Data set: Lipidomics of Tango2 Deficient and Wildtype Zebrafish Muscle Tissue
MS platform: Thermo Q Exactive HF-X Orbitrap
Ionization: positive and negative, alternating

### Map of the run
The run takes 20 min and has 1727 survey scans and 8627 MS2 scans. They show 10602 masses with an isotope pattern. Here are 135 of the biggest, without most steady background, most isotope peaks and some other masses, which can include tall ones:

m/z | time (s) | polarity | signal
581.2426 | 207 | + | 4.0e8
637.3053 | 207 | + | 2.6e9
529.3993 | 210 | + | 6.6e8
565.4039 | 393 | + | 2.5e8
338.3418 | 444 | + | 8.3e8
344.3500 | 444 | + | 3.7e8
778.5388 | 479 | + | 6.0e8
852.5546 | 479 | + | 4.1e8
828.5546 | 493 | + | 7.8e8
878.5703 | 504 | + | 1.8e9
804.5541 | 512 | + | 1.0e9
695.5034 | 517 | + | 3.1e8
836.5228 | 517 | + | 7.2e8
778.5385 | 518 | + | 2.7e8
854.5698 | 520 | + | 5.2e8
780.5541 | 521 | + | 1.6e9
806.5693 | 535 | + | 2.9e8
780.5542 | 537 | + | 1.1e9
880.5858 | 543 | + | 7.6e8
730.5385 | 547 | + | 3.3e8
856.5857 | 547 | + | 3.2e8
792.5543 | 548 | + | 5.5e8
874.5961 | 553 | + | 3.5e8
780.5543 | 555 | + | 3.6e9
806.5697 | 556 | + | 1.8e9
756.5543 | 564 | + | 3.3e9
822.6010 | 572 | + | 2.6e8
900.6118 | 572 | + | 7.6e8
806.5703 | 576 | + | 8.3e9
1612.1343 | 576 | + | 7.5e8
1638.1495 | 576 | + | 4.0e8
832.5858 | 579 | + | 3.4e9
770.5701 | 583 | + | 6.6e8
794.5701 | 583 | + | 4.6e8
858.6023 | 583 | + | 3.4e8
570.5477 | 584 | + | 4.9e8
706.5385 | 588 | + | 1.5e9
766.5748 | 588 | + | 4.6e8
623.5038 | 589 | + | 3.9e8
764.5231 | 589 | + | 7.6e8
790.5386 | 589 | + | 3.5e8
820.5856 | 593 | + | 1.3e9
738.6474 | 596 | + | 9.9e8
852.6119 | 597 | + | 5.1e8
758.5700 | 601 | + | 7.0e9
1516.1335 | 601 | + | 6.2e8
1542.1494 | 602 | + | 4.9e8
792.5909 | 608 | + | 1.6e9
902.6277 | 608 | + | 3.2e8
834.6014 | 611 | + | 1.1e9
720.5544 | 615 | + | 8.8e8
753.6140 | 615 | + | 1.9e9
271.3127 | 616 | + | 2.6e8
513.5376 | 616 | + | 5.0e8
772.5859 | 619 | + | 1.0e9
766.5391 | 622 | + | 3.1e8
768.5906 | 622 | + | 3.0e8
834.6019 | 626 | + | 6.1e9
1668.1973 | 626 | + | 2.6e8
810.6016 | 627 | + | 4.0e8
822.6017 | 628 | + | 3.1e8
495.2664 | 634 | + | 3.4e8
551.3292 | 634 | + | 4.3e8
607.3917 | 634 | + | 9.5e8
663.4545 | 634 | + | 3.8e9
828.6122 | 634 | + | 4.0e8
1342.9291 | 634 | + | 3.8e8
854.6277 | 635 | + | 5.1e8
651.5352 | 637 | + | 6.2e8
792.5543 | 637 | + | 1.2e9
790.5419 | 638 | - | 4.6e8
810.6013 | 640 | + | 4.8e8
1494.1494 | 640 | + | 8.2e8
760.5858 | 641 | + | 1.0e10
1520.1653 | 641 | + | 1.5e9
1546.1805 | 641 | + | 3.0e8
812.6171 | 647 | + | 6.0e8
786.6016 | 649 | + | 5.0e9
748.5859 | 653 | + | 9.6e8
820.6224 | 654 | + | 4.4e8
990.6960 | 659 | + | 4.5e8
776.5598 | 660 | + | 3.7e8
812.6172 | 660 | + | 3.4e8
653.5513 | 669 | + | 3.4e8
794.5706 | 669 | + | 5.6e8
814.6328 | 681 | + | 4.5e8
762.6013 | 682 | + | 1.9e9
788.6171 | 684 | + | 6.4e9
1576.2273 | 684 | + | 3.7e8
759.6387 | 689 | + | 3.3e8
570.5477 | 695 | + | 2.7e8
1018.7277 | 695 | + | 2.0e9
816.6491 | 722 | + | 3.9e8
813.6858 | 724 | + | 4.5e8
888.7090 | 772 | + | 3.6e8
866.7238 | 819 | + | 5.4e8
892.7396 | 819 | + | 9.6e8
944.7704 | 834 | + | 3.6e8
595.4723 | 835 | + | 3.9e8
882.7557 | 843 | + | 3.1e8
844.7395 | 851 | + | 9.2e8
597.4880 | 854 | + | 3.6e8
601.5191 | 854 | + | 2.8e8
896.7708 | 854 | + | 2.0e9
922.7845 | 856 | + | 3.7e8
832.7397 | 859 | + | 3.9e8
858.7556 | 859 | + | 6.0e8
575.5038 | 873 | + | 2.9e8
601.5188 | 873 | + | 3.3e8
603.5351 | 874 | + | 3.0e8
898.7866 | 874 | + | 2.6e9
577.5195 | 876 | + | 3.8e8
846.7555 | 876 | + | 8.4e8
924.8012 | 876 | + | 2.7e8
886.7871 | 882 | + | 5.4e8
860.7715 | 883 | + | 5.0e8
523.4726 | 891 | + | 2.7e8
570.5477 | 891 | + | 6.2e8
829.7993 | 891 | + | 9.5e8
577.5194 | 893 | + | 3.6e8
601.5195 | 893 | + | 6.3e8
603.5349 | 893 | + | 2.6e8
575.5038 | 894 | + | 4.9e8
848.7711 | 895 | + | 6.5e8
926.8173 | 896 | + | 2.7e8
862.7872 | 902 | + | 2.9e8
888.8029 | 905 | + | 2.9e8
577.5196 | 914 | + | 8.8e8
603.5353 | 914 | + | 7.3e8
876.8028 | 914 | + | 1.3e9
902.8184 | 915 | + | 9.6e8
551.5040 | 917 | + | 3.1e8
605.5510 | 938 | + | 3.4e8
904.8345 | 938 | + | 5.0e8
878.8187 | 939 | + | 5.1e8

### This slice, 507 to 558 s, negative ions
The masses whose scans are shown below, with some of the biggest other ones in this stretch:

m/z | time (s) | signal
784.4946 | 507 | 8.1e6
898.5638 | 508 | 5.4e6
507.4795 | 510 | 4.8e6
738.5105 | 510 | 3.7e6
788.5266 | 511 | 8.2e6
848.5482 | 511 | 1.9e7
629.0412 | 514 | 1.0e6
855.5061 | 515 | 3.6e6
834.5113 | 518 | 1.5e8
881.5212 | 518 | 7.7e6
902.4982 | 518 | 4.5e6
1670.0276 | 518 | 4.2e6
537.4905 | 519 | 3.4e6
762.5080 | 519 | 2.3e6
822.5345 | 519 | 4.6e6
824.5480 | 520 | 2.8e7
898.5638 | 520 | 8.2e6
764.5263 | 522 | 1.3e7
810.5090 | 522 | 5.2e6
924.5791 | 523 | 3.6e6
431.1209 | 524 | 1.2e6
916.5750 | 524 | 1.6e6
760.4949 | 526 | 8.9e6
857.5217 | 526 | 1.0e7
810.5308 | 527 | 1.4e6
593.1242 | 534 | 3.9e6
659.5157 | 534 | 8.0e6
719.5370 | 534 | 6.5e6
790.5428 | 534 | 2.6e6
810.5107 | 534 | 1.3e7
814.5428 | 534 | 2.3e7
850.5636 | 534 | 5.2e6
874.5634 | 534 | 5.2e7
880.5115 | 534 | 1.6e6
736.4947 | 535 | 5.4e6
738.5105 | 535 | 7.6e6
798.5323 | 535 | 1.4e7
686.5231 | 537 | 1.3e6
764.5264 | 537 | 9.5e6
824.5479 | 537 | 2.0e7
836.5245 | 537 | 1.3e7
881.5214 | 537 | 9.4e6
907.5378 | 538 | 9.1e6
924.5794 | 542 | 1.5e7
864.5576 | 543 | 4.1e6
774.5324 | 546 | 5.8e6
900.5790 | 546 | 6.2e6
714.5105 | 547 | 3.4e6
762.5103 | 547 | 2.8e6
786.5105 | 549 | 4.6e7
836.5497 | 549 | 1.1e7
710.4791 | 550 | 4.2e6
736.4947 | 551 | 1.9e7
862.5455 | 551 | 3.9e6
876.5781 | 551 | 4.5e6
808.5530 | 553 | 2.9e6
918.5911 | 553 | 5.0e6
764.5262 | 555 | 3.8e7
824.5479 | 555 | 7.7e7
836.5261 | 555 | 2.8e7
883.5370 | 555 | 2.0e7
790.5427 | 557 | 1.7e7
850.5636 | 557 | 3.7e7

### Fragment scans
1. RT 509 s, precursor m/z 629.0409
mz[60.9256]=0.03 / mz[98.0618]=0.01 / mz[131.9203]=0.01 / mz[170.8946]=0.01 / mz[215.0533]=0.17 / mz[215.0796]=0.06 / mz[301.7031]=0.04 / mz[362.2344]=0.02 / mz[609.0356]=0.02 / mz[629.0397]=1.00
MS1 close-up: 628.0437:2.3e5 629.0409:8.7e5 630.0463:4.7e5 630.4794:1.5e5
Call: Precursor loses HF to 609.0356. By mass alone: 98.0618 C5H8NO-. Formula: undetermined. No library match.

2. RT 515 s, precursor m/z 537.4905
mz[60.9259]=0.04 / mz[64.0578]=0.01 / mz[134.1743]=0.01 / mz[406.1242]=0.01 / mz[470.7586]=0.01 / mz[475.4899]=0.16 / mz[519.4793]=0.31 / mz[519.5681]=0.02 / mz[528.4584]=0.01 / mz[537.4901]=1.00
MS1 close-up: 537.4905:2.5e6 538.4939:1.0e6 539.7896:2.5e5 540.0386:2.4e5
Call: Precursor loses H2O to 519.4793. Tentative composition C34H65O4-. Class: Fatty Acyls.
Possible structures for C34H66O4 [M-H]- (probability):
  2-ethyl-2,3-dioctylhexadecanedioic acid, CCCCCCCCC(CCCCCCCCCCCCC(=O)O)C(CC)(CCCCCCCC)C(=O)O (0.13)
  4-ethyl-2,2-dioctylhexadecanedioic acid, CCCCCCCCC(CCCCCCCC)(CC(CC)CCCCCCCCCCCC(=O)O)C(=O)O (0.05)
  none of these (0.82)

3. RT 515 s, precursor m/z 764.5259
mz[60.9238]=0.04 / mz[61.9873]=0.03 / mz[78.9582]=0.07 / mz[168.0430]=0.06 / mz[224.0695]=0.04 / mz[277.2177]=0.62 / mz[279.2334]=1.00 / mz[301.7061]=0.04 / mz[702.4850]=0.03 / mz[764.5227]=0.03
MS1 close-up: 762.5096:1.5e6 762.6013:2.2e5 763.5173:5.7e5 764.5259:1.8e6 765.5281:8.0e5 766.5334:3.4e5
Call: Ion C43H75NO8P-, likely [M-H]- of C43H76NO8P; structure open. Class: Glycerophospholipids.

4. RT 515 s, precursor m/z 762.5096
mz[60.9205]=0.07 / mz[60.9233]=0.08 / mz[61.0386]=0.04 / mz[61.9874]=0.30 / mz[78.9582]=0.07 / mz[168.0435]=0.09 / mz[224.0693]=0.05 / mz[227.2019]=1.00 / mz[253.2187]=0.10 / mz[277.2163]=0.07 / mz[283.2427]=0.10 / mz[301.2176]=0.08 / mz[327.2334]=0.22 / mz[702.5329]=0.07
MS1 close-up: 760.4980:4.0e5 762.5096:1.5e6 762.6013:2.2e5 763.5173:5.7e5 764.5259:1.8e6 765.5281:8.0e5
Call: Tentative composition C43H73NO8P-. This spectrum alone may not be enough to confirm it.

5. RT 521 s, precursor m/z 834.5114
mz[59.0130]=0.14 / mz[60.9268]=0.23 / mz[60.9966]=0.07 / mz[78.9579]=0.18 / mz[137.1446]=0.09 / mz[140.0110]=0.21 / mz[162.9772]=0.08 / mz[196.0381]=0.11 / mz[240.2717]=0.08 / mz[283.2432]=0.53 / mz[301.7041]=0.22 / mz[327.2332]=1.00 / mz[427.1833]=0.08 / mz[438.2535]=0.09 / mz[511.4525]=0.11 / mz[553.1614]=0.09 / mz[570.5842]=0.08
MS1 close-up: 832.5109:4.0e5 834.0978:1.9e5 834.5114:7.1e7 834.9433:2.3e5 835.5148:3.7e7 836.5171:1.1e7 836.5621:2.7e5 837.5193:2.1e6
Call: Fragments: 283.2432 C21H31-, 196.0381 C5H11NO5P-. PE 22:6_22:6, C49H74NO8P, [M-H]-; phosphatidylethanolamine by its class-specific fragments. Double-bond positions are not determined.

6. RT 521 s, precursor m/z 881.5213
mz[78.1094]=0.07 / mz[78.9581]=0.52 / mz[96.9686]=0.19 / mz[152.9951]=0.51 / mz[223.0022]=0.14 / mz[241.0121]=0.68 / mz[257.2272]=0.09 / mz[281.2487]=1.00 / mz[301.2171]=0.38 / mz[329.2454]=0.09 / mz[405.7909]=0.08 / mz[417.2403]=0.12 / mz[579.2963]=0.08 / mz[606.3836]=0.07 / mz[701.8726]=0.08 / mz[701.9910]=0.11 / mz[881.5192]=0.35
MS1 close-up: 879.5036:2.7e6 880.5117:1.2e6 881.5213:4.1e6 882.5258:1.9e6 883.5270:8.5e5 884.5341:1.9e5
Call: Lipid: PI 18:1_20:5 (C47H79O13P, [M-H]-). Double-bond positions are not determined.

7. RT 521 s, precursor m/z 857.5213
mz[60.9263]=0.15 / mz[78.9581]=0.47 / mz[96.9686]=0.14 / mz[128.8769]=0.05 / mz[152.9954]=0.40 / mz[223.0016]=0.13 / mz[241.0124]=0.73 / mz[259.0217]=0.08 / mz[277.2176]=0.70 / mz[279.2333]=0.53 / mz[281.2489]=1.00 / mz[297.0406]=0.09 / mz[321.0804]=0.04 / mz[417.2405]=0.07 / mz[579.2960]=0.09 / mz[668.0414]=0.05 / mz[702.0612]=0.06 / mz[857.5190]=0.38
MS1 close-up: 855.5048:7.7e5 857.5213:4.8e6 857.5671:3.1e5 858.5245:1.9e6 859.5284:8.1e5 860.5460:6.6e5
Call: Level 3: PI 36:4 | C45H79O13P | [M-H]-.

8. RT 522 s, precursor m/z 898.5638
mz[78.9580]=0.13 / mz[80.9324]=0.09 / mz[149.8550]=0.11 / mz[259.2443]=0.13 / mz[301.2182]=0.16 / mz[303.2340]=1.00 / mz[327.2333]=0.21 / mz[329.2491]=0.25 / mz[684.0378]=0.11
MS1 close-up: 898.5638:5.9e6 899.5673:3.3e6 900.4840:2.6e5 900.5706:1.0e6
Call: Likely the lipid PC 42:10 (C50H80NO8P, [M+HCOO]-).

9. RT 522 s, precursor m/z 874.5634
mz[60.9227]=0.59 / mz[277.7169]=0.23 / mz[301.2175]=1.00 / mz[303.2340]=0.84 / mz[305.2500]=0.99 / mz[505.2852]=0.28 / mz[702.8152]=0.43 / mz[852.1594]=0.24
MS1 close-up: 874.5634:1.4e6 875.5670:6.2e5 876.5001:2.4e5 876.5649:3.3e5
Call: Ion formula C49H81NO10P-; adduct and structure open. Class: Glycerophospholipids. A better scan would help confirm this.

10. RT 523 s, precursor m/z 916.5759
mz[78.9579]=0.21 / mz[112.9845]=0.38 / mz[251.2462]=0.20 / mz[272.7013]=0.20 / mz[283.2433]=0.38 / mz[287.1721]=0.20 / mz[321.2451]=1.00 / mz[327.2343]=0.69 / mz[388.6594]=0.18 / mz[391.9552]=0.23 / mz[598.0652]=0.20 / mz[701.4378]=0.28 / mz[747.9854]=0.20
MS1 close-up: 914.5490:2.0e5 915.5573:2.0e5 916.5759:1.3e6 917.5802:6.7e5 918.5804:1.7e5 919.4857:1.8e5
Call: Tentative composition C51H83NO11P-. Another ion of the same compound would help confirm this.

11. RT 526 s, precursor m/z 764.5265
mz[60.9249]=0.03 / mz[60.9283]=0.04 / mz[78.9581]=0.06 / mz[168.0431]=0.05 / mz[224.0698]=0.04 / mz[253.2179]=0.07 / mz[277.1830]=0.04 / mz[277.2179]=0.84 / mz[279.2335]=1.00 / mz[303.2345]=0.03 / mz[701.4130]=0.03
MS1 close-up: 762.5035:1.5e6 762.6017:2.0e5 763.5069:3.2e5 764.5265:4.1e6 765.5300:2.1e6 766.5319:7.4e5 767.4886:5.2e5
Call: Ion C43H75NO8P-, likely [M-H]- of C43H76NO8P; structure open. Class: Glycerophospholipids.

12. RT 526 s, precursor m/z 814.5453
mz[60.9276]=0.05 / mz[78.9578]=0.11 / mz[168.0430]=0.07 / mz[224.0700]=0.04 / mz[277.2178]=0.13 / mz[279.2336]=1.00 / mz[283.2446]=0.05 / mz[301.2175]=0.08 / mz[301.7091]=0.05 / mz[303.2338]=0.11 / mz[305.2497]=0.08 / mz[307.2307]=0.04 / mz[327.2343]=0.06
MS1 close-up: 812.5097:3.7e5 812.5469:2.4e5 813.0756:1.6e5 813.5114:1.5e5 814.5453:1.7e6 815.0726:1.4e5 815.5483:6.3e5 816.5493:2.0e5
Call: Elutes with scan 9, and together they fit one molecule, C47H78NO8P, as [M+CH3COO]- there and [M-H]- here. That would make the ion C47H77NO8P-.
Possible structures for C47H78NO8P [M-H]- (probability):
  CCC=CCC=CCC=CCC=CCC=CCC=CCCC(=O)OC(COC(=O)CCCCCCCC=CCC=CCCCCC)COP(=O)(O)OCCN(C)C (0.29)
  CCC=CCC=CCC=CCC=CCC=CCC=CCCC(=O)OCC(COP(=O)(O)OCCN(C)C)OC(=O)CCCCCCCC=CCC=CCCCCC (0.23)
  CCC=CCC=CCC=CCC=CCC=CCCCC(=O)OCC(COP(=O)(O)OCCN(C)C)OC(=O)CCCCCCC=CCC=CCC=CCCCCC (0.03)
  none of these (0.45)

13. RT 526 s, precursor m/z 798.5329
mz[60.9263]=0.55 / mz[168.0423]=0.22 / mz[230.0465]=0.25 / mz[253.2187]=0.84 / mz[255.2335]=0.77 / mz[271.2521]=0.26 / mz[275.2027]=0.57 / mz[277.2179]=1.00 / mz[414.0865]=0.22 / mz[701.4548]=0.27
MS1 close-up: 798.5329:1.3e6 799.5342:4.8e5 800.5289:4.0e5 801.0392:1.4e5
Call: Tentative composition C43H77NO10P-. Class: Glycerophospholipids.

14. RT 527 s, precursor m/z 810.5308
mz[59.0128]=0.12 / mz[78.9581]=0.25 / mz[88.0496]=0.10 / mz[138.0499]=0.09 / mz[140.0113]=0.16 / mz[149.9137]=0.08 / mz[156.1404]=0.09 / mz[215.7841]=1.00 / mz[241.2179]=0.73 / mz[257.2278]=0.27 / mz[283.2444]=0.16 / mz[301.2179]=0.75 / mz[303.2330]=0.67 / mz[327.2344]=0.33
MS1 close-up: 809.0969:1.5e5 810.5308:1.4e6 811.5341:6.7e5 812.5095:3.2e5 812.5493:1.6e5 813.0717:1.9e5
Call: Tentative composition C44H77NO10P-. Another ion of the same compound would help confirm this.

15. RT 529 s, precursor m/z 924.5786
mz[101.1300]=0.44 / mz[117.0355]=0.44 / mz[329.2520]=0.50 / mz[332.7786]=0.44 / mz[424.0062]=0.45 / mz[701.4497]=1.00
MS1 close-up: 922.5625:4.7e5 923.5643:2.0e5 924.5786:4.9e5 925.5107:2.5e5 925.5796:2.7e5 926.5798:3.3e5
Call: Tentative composition C53H83NO10P-. A better scan would help confirm this.

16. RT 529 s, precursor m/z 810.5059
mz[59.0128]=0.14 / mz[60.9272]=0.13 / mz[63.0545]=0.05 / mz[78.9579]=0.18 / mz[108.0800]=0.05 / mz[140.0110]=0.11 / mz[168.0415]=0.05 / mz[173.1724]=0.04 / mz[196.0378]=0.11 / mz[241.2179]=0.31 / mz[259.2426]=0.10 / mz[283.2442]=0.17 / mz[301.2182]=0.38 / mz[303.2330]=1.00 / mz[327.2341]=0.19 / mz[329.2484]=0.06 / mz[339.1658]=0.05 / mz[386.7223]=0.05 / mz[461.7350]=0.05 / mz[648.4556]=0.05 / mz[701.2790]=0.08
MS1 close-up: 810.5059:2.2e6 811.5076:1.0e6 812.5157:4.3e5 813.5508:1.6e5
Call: Fragments: 303.2330 C20H31O2-, 301.2182 C20H29O2-. PE 42:10, C47H74NO8P, [M-H]-; phosphatidylethanolamine by its class-specific fragments. Only the total of carbons and double bonds is known.

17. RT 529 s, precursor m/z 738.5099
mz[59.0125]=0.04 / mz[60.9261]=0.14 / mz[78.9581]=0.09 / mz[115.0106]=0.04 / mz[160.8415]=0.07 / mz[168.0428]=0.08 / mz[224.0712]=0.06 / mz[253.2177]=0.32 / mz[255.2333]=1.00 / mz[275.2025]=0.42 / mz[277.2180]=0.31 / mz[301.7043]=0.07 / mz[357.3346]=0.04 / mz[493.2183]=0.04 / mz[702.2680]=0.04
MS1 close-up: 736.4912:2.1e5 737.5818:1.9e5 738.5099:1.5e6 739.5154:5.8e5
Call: Assigned ions: 275.2025 C18H27O2-, 255.2333 C16H31O2-. Tentative composition C41H73NO8P-.

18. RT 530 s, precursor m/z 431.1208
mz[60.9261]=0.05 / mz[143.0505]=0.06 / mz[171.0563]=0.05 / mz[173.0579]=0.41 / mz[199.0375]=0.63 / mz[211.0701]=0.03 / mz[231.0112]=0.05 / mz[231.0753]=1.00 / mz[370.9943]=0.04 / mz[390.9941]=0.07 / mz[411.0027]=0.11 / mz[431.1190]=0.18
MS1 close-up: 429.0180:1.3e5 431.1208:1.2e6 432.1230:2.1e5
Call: Candidate ion formulas, none certain: C19H19N4O8- 0.23. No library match.

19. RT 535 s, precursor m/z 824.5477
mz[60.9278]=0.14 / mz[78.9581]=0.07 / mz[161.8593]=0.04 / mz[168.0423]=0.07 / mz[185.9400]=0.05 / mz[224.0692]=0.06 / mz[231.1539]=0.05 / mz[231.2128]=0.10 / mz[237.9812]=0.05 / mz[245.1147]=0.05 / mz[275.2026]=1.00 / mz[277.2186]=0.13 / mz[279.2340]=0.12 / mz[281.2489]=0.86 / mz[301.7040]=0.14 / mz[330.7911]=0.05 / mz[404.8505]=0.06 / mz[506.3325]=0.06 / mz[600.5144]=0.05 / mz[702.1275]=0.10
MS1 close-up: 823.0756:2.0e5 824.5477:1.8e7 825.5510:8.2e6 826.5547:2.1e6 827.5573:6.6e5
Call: Ion C45H79NO10P-, likely [M+HCOO]- of C44H78NO8P; structure open.

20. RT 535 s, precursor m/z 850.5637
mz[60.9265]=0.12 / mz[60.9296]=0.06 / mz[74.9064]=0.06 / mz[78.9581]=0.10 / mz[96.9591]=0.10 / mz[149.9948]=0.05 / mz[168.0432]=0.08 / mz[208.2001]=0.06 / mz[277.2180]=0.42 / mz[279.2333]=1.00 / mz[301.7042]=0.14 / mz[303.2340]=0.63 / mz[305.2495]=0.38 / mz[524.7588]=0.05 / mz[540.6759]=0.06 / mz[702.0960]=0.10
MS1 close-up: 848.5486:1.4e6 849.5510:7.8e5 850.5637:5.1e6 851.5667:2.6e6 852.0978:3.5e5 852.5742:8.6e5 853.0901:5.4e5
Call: Ion C47H81NO10P-, likely [M+HCOO]- of C46H80NO8P; structure open. Class: Glycerophospholipids.

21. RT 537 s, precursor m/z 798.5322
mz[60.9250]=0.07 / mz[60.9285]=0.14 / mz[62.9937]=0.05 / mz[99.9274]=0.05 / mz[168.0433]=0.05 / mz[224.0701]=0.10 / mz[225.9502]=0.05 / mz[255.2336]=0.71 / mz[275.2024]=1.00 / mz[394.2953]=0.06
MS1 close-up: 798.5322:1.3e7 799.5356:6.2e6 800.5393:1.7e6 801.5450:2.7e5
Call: Tentative composition C43H77NO10P-.

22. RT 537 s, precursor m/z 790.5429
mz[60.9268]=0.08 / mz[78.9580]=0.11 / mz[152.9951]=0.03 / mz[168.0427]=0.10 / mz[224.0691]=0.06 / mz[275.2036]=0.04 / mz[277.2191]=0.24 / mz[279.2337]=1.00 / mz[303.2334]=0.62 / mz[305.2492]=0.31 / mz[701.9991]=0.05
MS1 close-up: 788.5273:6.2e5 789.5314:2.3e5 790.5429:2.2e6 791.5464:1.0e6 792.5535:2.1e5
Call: Ion C45H77NO8P-, likely [M-H]- of C45H78NO8P; structure open. Class: Glycerophospholipids.
Possible structures for C45H78NO8P [M-H]- (probability):
  PE-NMe2(18:3(9Z,12Z,15Z)/20:3(8Z,11Z,14Z)), CCC=CCC=CCC=CCCCCCCCC(=O)OCC(COP(=O)(O)OCCN(C)C)OC(=O)CCCCCCC=CCC=CCC=CCCCCC (0.29)
  PE-NMe2(20:4(8Z,11Z,14Z,17Z)/18:2(9Z,12Z)), CCC=CCC=CCC=CCC=CCCCCCCC(=O)OCC(COP(=O)(O)OCCN(C)C)OC(=O)CCCCCCCC=CCC=CCCCCC (0.23)
  none of these (0.48)

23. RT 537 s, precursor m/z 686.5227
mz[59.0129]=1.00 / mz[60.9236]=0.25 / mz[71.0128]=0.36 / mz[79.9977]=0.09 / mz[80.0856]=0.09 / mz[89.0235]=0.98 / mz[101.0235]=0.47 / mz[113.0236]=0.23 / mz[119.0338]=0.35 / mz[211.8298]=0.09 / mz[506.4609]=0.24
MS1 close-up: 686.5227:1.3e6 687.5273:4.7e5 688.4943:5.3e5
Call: Precursor loses C6H12O6 to 506.4609. Formula: undetermined. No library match.

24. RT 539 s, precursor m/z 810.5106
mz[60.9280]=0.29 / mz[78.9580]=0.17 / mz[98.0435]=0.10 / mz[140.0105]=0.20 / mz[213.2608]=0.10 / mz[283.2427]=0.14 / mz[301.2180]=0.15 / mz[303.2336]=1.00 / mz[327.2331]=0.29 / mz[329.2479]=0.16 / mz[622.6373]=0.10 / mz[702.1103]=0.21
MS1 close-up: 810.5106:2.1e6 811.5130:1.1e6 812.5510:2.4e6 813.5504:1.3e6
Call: Formula: undetermined. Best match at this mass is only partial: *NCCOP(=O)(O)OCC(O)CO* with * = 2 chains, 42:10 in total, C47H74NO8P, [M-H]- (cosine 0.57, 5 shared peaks).

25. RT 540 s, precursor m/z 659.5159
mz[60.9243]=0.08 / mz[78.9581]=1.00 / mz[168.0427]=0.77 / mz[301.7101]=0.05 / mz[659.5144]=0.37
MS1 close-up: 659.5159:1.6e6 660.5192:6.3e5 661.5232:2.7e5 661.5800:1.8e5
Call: Tentative composition C36H72N2O6P-.

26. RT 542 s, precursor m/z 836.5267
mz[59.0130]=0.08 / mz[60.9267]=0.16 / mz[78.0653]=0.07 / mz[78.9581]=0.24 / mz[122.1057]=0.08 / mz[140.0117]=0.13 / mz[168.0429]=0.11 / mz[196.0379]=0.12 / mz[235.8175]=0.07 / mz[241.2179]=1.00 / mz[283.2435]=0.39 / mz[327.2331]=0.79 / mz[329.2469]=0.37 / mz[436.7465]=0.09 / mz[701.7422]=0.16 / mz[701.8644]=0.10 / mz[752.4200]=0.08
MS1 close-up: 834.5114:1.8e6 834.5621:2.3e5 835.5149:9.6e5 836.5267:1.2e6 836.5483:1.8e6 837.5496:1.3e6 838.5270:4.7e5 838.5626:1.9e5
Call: This mass peaks at the same time as that of scan 12, and together they fit one molecule, C47H78NO8P, as [M-H]- there and [M+Na-2H]- here. From this scan alone: Ion C49H75NO8P-, likely [M-H]- of C49H76NO8P; structure open. Class: Glycerophospholipids. A better scan would help confirm this. The spectrum may be mixed.

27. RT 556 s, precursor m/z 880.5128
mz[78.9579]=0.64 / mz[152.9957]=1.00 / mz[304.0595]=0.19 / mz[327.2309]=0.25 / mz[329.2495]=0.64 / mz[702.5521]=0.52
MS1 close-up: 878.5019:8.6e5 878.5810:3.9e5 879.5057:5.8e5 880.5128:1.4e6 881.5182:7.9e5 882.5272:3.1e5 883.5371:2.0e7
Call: Assigned ions: 702.5521 C46H72NO4-, 329.2495 C22H33O2-, 327.2309 C15H36O5P-, 152.9957 C3H6O5P-. Tentative composition C50H75NO10P-. Class: Glycerophospholipids.

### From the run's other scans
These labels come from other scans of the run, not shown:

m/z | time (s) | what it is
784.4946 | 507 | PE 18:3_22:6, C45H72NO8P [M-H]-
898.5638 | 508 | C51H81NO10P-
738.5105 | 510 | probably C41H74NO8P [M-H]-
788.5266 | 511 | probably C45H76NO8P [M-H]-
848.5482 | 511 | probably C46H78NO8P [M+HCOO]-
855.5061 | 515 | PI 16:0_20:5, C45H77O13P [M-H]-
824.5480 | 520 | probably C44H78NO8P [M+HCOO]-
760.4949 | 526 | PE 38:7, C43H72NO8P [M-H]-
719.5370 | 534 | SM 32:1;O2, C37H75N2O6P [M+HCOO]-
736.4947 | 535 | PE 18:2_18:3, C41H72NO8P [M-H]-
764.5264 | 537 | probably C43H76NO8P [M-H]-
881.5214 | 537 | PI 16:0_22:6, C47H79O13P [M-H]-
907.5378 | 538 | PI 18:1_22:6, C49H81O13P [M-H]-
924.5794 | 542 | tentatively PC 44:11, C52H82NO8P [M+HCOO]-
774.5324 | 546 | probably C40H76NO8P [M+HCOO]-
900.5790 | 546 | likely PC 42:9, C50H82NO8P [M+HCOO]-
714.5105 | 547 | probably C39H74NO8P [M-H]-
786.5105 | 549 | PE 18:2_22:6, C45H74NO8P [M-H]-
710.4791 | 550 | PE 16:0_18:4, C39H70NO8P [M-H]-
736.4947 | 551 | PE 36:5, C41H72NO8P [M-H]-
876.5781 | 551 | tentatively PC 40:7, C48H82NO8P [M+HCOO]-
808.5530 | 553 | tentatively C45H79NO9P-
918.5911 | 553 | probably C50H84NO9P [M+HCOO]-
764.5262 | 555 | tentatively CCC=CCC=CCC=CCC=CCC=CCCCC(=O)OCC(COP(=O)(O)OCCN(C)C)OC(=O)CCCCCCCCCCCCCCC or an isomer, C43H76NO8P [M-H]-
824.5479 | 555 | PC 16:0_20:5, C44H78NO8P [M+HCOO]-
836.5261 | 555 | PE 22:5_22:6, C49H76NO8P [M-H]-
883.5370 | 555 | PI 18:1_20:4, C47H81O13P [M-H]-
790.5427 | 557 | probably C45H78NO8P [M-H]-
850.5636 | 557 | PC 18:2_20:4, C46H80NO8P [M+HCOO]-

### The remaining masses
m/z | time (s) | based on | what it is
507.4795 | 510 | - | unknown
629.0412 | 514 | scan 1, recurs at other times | unknown (perhaps background, or a peak's tail)
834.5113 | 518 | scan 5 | PE 22:6_22:6, C49H74NO8P [M-H]-
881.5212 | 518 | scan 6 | PI 18:1_20:5, C47H79O13P [M-H]-
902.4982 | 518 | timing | probably [M-H+HCOONa]- of the molecule that gives 834.5113 (PE 22:6_22:6)
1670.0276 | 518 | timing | probably [2M-H]- of the molecule that gives 834.5113 (PE 22:6_22:6)
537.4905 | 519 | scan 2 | tentatively C34H65O4-
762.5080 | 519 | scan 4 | tentatively C43H73NO8P-
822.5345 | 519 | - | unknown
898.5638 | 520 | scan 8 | likely PC 42:10, C50H80NO8P [M+HCOO]-
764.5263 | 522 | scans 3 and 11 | probably C43H76NO8P [M-H]-
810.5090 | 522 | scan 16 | PE 42:10, C47H74NO8P [M-H]-
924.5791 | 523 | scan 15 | tentatively C53H83NO10P-
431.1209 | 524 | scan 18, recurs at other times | unknown (perhaps background, or a peak's tail)
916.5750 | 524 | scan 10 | tentatively C51H83NO11P-
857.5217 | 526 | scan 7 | PI 36:4, C45H79O13P [M-H]-
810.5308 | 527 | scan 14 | tentatively C44H77NO10P-
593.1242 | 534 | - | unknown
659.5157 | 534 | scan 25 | tentatively C36H72N2O6P-
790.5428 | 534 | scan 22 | probably C45H78NO8P [M-H]-
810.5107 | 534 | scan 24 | unknown
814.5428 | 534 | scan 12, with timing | probably [M-H]- of the molecule that gives 874.5634 (C47H78NO8P)
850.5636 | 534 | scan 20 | probably C46H80NO8P [M+HCOO]-
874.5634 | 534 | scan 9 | probably C49H81NO10P-, which with 814.5428 fits [M+CH3COO]- of C47H78NO8P
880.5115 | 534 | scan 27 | tentatively C50H75NO10P-
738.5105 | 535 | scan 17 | tentatively C41H73NO8P-
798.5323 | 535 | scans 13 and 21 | tentatively C43H77NO10P-
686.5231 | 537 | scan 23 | unknown
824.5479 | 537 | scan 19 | probably C44H78NO8P [M+HCOO]-
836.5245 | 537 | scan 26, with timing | probably C49H76NO8P [M-H]- (the spectrum may be mixed), though it may just be [M+Na-2H]- of the molecule that gives 814.5428 (C47H78NO8P)
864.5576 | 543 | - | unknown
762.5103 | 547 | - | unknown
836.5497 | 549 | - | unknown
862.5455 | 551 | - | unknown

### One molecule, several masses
- At 518 s, 3 masses probably come from one molecule, PE 22:6_22:6 (C49H74NO8P): 834.5113 [M-H]-, 902.4982 [M-H+HCOONa]- and 1670.0276 [2M-H]-.
- At 534 s, 2 masses probably come from one molecule, C47H78NO8P: 874.5634 [M+CH3COO]- and 814.5428 [M-H]-.